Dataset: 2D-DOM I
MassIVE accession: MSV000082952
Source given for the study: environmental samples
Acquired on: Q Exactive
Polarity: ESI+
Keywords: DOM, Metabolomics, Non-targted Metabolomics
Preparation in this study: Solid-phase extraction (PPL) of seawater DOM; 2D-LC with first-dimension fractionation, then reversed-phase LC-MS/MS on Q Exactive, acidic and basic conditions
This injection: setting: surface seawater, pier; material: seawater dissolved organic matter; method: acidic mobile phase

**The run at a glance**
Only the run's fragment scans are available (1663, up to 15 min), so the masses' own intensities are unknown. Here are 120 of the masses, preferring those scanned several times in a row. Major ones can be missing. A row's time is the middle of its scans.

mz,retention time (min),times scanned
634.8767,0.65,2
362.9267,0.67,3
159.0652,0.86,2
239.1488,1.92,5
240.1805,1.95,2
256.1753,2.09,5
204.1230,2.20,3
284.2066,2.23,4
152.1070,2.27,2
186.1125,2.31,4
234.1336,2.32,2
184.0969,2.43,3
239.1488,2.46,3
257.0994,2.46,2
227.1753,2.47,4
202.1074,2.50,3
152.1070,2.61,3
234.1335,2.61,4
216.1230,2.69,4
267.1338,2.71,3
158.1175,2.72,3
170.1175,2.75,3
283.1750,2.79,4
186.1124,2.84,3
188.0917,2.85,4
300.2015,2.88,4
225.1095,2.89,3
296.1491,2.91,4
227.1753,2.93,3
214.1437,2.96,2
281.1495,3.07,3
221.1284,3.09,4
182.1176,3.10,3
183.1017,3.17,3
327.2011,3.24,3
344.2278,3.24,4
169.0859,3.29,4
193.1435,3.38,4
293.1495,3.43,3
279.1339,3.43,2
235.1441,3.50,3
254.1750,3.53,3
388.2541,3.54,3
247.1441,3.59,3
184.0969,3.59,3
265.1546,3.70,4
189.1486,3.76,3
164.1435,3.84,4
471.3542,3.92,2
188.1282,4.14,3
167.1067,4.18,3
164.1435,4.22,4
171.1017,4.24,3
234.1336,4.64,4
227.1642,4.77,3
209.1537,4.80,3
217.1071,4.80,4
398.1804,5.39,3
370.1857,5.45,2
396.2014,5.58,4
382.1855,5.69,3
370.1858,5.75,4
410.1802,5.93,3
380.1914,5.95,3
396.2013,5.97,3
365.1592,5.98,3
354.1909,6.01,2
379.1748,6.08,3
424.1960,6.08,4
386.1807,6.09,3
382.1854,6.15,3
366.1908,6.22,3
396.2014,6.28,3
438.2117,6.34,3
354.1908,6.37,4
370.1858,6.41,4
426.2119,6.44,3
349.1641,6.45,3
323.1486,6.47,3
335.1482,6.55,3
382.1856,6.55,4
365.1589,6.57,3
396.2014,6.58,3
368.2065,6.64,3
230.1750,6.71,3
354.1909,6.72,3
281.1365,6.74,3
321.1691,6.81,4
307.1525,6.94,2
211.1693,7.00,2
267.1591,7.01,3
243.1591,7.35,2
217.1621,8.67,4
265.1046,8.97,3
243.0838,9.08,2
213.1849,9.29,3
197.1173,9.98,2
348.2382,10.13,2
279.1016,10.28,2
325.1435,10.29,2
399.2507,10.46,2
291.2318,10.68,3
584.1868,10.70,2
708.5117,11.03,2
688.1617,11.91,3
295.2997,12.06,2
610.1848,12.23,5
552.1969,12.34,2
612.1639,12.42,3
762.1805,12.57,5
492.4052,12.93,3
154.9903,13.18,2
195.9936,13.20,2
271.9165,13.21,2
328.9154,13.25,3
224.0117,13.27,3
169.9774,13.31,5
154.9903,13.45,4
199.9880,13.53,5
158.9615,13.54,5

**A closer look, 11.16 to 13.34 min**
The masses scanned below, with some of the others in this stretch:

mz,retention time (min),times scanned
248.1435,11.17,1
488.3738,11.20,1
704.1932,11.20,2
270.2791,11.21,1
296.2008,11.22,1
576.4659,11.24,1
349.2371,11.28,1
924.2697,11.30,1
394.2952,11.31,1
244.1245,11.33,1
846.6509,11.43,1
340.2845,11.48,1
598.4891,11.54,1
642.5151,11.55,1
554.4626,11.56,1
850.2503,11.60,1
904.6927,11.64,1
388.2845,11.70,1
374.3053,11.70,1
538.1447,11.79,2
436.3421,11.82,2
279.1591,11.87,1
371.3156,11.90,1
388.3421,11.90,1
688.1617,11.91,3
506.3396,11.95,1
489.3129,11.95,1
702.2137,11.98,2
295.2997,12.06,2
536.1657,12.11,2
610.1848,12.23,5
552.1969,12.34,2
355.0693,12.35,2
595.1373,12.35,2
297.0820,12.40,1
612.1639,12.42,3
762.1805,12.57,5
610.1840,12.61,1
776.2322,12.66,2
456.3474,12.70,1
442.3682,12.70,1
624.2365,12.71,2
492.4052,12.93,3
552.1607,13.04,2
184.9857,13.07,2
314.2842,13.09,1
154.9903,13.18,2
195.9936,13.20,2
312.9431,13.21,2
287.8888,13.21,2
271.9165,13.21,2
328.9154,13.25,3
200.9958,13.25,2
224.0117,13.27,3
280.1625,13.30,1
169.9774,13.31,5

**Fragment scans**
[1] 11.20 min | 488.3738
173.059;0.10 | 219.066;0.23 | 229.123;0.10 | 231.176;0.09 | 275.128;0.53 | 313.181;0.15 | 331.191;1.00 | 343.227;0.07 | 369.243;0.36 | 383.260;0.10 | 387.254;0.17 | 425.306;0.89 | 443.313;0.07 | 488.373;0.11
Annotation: C30H50NO4+; most likely C30H46O4 as [M+NH4]+. No structure assigned. Estimated probability 0.86.
Peak formulas, by exact mass:
488.373: precursor
425.306: C28H41O3+
387.254: C24H35O4+ (loss of C6H15N)
343.227: C22H31O3+ (loss of C8H19NO)
331.191: C20H27O4+ (loss of C10H23N)
275.128: C16H19O4+
229.123: C15H17O2+
219.066: C12H11O4+
173.059: C11H9O2+

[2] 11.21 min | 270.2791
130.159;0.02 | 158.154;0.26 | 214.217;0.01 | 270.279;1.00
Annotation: C17H36NO+; most likely C17H35NO as [M+H]+. No structure assigned. Estimated probability 0.92.
Peak formulas, by exact mass:
270.279: precursor
158.154: C9H20NO+ (loss of C8H16)
130.159: C8H20N+ (loss of C9H16O)
Possible structures for C17H35NO [M+H]+ (probability):
7-methyl-N-octyloctanamide, CCCCCCCCNC(=O)CCCCCC(C)C, p=28%
N-octylnonanamide, CCCCCCCCNC(=O)CCCCCCCC, p=11%
something else, p=61%

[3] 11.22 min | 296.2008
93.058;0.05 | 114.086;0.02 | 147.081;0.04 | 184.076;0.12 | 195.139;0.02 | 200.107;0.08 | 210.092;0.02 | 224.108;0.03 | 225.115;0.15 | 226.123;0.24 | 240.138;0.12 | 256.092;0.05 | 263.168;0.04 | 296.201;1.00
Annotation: Precursor ion composition C20H26NO+; no structure assigned.
Peak formulas, by exact mass:
296.201: precursor
263.168: C19H21N+•
240.138: C16H18NO+ (loss of C4H8)
226.123: C15H16NO+ (loss of C5H10)
225.115: C15H15NO+•
224.108: C15H14NO+ (loss of C5H12)
210.092: C14H12NO+ (loss of C6H14)
200.107: C13H14NO+ (loss of C7H12)
184.076: C12H10NO+ (loss of C8H16)
147.081: C10H11O+ (loss of C10H15N)
93.058: C6H7N+•

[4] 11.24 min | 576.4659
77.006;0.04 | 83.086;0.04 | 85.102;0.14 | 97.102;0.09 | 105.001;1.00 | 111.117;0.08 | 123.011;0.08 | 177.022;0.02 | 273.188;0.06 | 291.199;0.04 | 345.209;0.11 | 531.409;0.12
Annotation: C32H66NO5S+; most likely C32H62O5S as [M+NH4]+. No structure assigned. Estimated probability 0.95. Class: Carboxylic acids and derivatives.
Peak formulas, by exact mass:
531.409: C30H59O5S+ (loss of C2H7N)
273.188: C15H29O2S+
123.011: C3H7O3S+
111.117: C8H15+
105.001: C3H5O2S+
97.102: C7H13+
85.102: C6H13+
83.086: C6H11+
77.006: C2H5OS+

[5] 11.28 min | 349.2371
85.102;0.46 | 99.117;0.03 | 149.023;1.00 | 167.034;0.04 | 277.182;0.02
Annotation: C21H33O4+; most likely C21H32O4 as [M+H]+. No structure assigned. Estimated probability 0.98.
Peak formulas, by exact mass:
149.023: C8H5O3+
85.102: C6H13+
Possible structures for C21H32O4 [M+H]+ (probability):
2-tridecoxycarbonylbenzoic acid, CCCCCCCCCCCCCOC(=O)c1ccccc1C(=O)O, p=12%
2-O-decan-2-yl 1-O-propyl benzene-1,2-dicarboxylate, CCCCCCCCC(C)OC(=O)c1ccccc1C(=O)OCCC, p=3%
something else, p=85%

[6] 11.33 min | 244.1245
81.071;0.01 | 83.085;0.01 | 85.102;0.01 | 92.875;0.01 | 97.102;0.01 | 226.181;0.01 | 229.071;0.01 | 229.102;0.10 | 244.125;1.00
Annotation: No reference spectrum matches. No confident formula.

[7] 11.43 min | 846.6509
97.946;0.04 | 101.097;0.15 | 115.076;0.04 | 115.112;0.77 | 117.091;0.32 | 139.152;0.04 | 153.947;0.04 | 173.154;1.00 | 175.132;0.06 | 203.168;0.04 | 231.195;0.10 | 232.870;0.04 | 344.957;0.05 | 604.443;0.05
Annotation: C43H92NO14+; most likely C43H88O14 as [M+NH4]+. No structure assigned. Estimated probability 0.83.
Peak formulas, by exact mass:
175.132: C9H19O3+
173.154: C10H21O2+
117.091: C6H13O2+
115.112: C7H15O+
115.076: C6H11O2+
101.097: C6H13O+
Possible structures for C43H88O14 [M+NH4]+ (probability):
CCCCOCC(C)OCC(C)OCC(C)OCC(C)OCC(C)OCC(C)OCC(C)OCC(C)OCC(C)OCC(C)OCC(C)OCC(C)OCC(C)O (in silico), p=17%
CCCCOC(C)COC(C)COC(C)COC(C)COC(C)COC(C)COC(C)COC(C)COC(C)COC(C)COC(C)COC(C)COC(C)CO, p=9%
something else, p=74%

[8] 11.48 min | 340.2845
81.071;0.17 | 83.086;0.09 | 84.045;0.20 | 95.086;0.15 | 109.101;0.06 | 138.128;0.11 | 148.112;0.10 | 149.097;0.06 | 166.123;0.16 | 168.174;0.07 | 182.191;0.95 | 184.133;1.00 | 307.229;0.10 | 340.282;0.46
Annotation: The ion is C20H38NO3+. Estimated probability 1.00.
Peak formulas, by exact mass:
340.282: precursor
184.133: C10H18NO2+ (loss of C10H20O)
182.191: C12H24N+ (loss of C8H14O3)
168.174: C11H22N+ (loss of C9H16O3)
166.123: C10H16NO+ (loss of C10H22O2)
149.097: C10H13O+
148.112: C10H14N+
138.128: C9H16N+
109.101: C8H13+
95.086: C7H11+
84.045: C4H6NO+
83.086: C6H11+
81.071: C6H9+

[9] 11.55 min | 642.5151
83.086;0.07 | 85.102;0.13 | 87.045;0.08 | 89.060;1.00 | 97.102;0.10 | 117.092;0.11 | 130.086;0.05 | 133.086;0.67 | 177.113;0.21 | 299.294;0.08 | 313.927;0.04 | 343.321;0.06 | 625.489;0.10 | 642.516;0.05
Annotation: [M+NH4]+ of C33H68O10; a weak lead is CCCCCCCCCCCCCCCOCCOCCOCCOCCOCCOCCOCCOCCOCCO or something close to it. Estimated probability 0.50.
Peak formulas, by exact mass:
642.516: precursor
625.489: C33H69O10+ (loss of NH3)
343.321: C21H43O3+
299.294: C19H39O2+
177.113: C8H17O4+
133.086: C6H13O3+
117.092: C6H13O2+
97.102: C7H13+
89.060: C4H9O2+
87.045: C4H7O2+
85.102: C6H13+
83.086: C6H11+

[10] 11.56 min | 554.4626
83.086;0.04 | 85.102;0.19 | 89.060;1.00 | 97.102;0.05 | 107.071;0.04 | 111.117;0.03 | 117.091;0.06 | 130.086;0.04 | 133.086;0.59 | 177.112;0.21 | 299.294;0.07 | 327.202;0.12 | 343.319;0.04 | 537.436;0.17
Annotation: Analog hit: Polidocanol | CCCCCCCCCCCCOCCOCCOCCOCCOCCOCCOCCOCCOCCO | [M+NH4]+ | delta -46.0055 | -CH2O2. Ion C29H64NO8+, neutral C29H60O8. Treat the relationship as a lead only.
Peak formulas, by exact mass:
537.436: C29H61O8+ (loss of NH3)
327.202: C14H31O8+
117.091: C6H13O2+
111.117: C8H15+
107.071: C4H11O3+
97.102: C7H13+
85.102: C6H13+
83.086: C6H11+

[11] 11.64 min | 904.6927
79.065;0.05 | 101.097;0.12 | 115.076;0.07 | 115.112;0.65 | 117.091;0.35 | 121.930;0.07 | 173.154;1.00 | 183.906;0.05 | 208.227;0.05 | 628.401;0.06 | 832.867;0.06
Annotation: Best ion formula, uncertain: C46H98NO15+. Estimated probability 0.66.
Peak formulas, by exact mass:
173.154: C10H21O2+
117.091: C6H13O2+
115.112: C7H15O+
115.076: C6H11O2+
101.097: C6H13O+
Possible structures for C46H94O15 [M+NH4]+ (probability):
CCCCOCC(C)OCC(C)OCC(C)OCC(C)OCC(C)OCC(C)OCC(C)OCC(C)OCC(C)OCC(C)OCC(C)OCC(C)OCC(C)OCC(C)O, p=43%
CCCCOC(C)COC(C)COC(C)COC(C)COC(C)COC(C)COC(C)COC(C)COC(C)COC(C)COC(C)COC(C)COC(C)COC(C)CO, p=9%
something else, p=48%

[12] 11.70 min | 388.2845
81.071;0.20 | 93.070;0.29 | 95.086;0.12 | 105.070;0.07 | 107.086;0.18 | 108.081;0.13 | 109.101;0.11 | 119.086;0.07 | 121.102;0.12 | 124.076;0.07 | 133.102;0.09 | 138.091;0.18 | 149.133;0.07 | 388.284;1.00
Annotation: The ion is C24H38NO3+. Estimated probability 0.99.
Peak formulas, by exact mass:
388.284: precursor
149.133: C11H17+
138.091: C8H12NO+
133.102: C10H13+
124.076: C7H10NO+
121.102: C9H13+
119.086: C9H11+
109.101: C8H13+
108.081: C7H10N+
107.086: C8H11+
105.070: C8H9+
95.086: C7H11+
93.070: C7H9+
81.071: C6H9+

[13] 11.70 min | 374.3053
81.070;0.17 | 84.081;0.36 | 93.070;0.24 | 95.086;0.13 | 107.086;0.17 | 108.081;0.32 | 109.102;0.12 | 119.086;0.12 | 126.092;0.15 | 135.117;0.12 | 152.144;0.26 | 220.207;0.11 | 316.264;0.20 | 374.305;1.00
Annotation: The ion is C24H40NO2+. Estimated probability 0.98.
Peak formulas, by exact mass:
374.305: precursor
316.264: C21H34NO+ (loss of C3H6O)
220.207: C15H26N+ (loss of C9H14O2)
152.144: C10H18N+
135.117: C10H15+
126.092: C7H12NO+
119.086: C9H11+
109.102: C8H13+
108.081: C7H10N+
107.086: C8H11+
95.086: C7H11+
93.070: C7H9+
84.081: C5H10N+
81.070: C6H9+

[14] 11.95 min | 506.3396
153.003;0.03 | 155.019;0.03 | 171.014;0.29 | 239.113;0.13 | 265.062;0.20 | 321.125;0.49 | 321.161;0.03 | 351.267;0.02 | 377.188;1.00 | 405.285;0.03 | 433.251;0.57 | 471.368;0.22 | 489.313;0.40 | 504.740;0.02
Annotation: Tentatively bis(2,4-ditert-butylphenyl) methyl phosphate, COP(=O)(Oc1ccc(C(C)(C)C)cc1C(C)(C)C)Oc1ccc(C(C)(C)C)cc1C(C)(C)C (C29H45O4P, [M+NH4]+). Estimated probability 0.62.
Peak formulas, by exact mass:
489.313: C29H46O4P+ (loss of NH3)
433.251: C25H38O4P+ (loss of C4H11N)
377.188: C21H30O4P+ (loss of C8H19N)
321.125: C17H22O4P+ (loss of C12H27N)
Possible structures for C29H45O4P [M+NH4]+ (probability):
bis(2,4-ditert-butylphenyl) methyl phosphate, COP(=O)(Oc1ccc(C(C)(C)C)cc1C(C)(C)C)Oc1ccc(C(C)(C)C)cc1C(C)(C)C, p=62%
something else, p=38%

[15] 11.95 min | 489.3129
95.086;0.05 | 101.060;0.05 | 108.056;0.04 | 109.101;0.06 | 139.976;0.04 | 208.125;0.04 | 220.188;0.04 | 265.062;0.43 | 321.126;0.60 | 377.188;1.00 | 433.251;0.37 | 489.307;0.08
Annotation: Comes out with scan 14, and the two masses fit one molecule, C29H45O4P, as [M+NH4]+ there and [M+H]+ here. That would make the ion C29H46O4P+.
Peak formulas, by exact mass:
433.251: C25H38O4P+ (loss of C4H8)
377.188: C21H30O4P+ (loss of C8H16)
321.126: C17H22O4P+ (loss of C12H24)
109.101: C8H13+
95.086: C7H11+

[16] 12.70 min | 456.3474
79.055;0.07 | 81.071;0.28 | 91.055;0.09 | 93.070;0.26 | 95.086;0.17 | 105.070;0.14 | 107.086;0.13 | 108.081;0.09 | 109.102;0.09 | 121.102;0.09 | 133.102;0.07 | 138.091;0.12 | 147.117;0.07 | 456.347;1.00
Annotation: The ion is C29H46NO3+. Estimated probability 1.00.
Peak formulas, by exact mass:
456.347: precursor
147.117: C11H15+
138.091: C8H12NO+
133.102: C10H13+
121.102: C9H13+
109.102: C8H13+
108.081: C7H10N+
107.086: C8H11+
105.070: C8H9+
95.086: C7H11+
93.070: C7H9+
91.055: C7H7+
81.071: C6H9+
79.055: C6H7+

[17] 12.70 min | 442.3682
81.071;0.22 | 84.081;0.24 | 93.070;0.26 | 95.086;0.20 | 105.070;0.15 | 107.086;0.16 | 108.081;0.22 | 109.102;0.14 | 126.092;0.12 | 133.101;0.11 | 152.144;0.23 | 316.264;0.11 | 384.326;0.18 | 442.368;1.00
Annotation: The ion is C29H48NO2+. Estimated probability 0.99.
Peak formulas, by exact mass:
442.368: precursor
384.326: C26H42NO+ (loss of C3H6O)
316.264: C21H34NO+ (loss of C8H14O)
152.144: C10H18N+
133.101: C10H13+
126.092: C7H12NO+
109.102: C8H13+
108.081: C7H10N+
107.086: C8H11+
105.070: C8H9+
95.086: C7H11+
93.070: C7H9+
84.081: C5H10N+
81.071: C6H9+

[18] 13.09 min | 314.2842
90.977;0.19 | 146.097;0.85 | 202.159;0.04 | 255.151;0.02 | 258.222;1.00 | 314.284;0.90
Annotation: The ion is C22H36N+. Estimated probability 0.99.
Peak formulas, by exact mass:
314.284: precursor
258.222: C18H28N+ (loss of C4H8)
146.097: C10H12N+ (loss of C12H24)

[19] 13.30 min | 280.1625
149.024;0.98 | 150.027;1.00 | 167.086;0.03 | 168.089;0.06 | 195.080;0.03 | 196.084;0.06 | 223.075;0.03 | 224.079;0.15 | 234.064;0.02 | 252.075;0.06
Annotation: The ion is C16H23O4+. What was isolated is the M+1 isotope of that ion.

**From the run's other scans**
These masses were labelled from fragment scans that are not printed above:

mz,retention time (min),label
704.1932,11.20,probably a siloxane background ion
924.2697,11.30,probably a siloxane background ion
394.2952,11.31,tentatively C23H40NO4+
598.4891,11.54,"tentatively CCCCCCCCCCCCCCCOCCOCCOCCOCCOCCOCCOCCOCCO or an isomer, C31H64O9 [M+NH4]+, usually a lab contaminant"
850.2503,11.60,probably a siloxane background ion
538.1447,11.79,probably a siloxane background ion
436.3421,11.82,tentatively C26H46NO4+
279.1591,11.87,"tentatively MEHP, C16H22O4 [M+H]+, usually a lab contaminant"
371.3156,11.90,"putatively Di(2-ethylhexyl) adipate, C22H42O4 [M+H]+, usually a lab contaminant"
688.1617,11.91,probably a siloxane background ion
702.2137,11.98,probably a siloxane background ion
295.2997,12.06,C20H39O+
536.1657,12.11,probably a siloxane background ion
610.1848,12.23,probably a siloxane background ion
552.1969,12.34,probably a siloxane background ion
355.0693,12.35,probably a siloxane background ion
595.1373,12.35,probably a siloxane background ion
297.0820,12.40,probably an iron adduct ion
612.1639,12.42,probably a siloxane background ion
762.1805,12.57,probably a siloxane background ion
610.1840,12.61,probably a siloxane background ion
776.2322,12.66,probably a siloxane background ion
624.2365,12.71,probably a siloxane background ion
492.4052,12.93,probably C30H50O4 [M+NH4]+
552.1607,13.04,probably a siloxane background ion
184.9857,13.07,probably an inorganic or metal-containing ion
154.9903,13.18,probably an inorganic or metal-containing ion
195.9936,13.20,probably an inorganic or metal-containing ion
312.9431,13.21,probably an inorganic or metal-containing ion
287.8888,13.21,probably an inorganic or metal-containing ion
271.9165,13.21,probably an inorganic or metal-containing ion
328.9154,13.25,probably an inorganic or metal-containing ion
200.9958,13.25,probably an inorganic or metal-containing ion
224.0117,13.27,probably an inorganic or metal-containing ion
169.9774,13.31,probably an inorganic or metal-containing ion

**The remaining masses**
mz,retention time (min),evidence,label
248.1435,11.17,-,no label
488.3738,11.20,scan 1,probably C30H46O4 [M+NH4]+
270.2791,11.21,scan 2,probably C17H35NO [M+H]+
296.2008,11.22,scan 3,C20H26NO+
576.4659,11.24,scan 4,probably C32H62O5S [M+NH4]+
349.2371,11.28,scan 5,probably C21H32O4 [M+H]+
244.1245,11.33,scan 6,no label
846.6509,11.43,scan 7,probably C43H88O14 [M+NH4]+
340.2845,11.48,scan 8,C20H38NO3+
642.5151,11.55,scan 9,"tentatively CCCCCCCCCCCCCCCOCCOCCOCCOCCOCCOCCOCCOCCOCCO or an isomer, C33H68O10 [M+NH4]+, usually a lab contaminant"
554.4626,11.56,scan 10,"probably C29H60O8 [M+NH4]+, in a PEG-type series, so probably a contaminant"
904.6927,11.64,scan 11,tentatively C46H98NO15+
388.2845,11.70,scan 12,C24H38NO3+
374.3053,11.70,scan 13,C24H40NO2+
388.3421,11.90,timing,"probably [M+NH4]+ of the molecule that gives 371.3156 (putatively Di(2-ethylhexyl) adipate), usually a lab contaminant"
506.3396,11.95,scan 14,"tentatively bis(2,4-ditert-butylphenyl) methyl phosphate, C29H45O4P [M+NH4]+, usually a lab contaminant"
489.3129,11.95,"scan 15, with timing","probably [M+H]+ of the molecule that gives 506.3396 (tentatively bis(2,4-ditert-butylphenyl) methyl phosphate), usually a lab contaminant"
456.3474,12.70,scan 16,C29H46NO3+
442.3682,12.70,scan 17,C29H48NO2+
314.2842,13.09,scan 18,C22H36N+
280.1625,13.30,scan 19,perhaps an isotope peak of C16H23O4+

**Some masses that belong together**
- At 11.90 min, 2 masses probably come from one molecule, putatively Di(2-ethylhexyl) adipate (C22H42O4), usually a lab contaminant: 371.3156 [M+H]+ and 388.3421 [M+NH4]+.
- At 11.95 min, 2 masses probably come from one molecule, tentatively bis(2,4-ditert-butylphenyl) methyl phosphate (C29H45O4P), usually a lab contaminant: 506.3396 [M+NH4]+ and 489.3129 [M+H]+.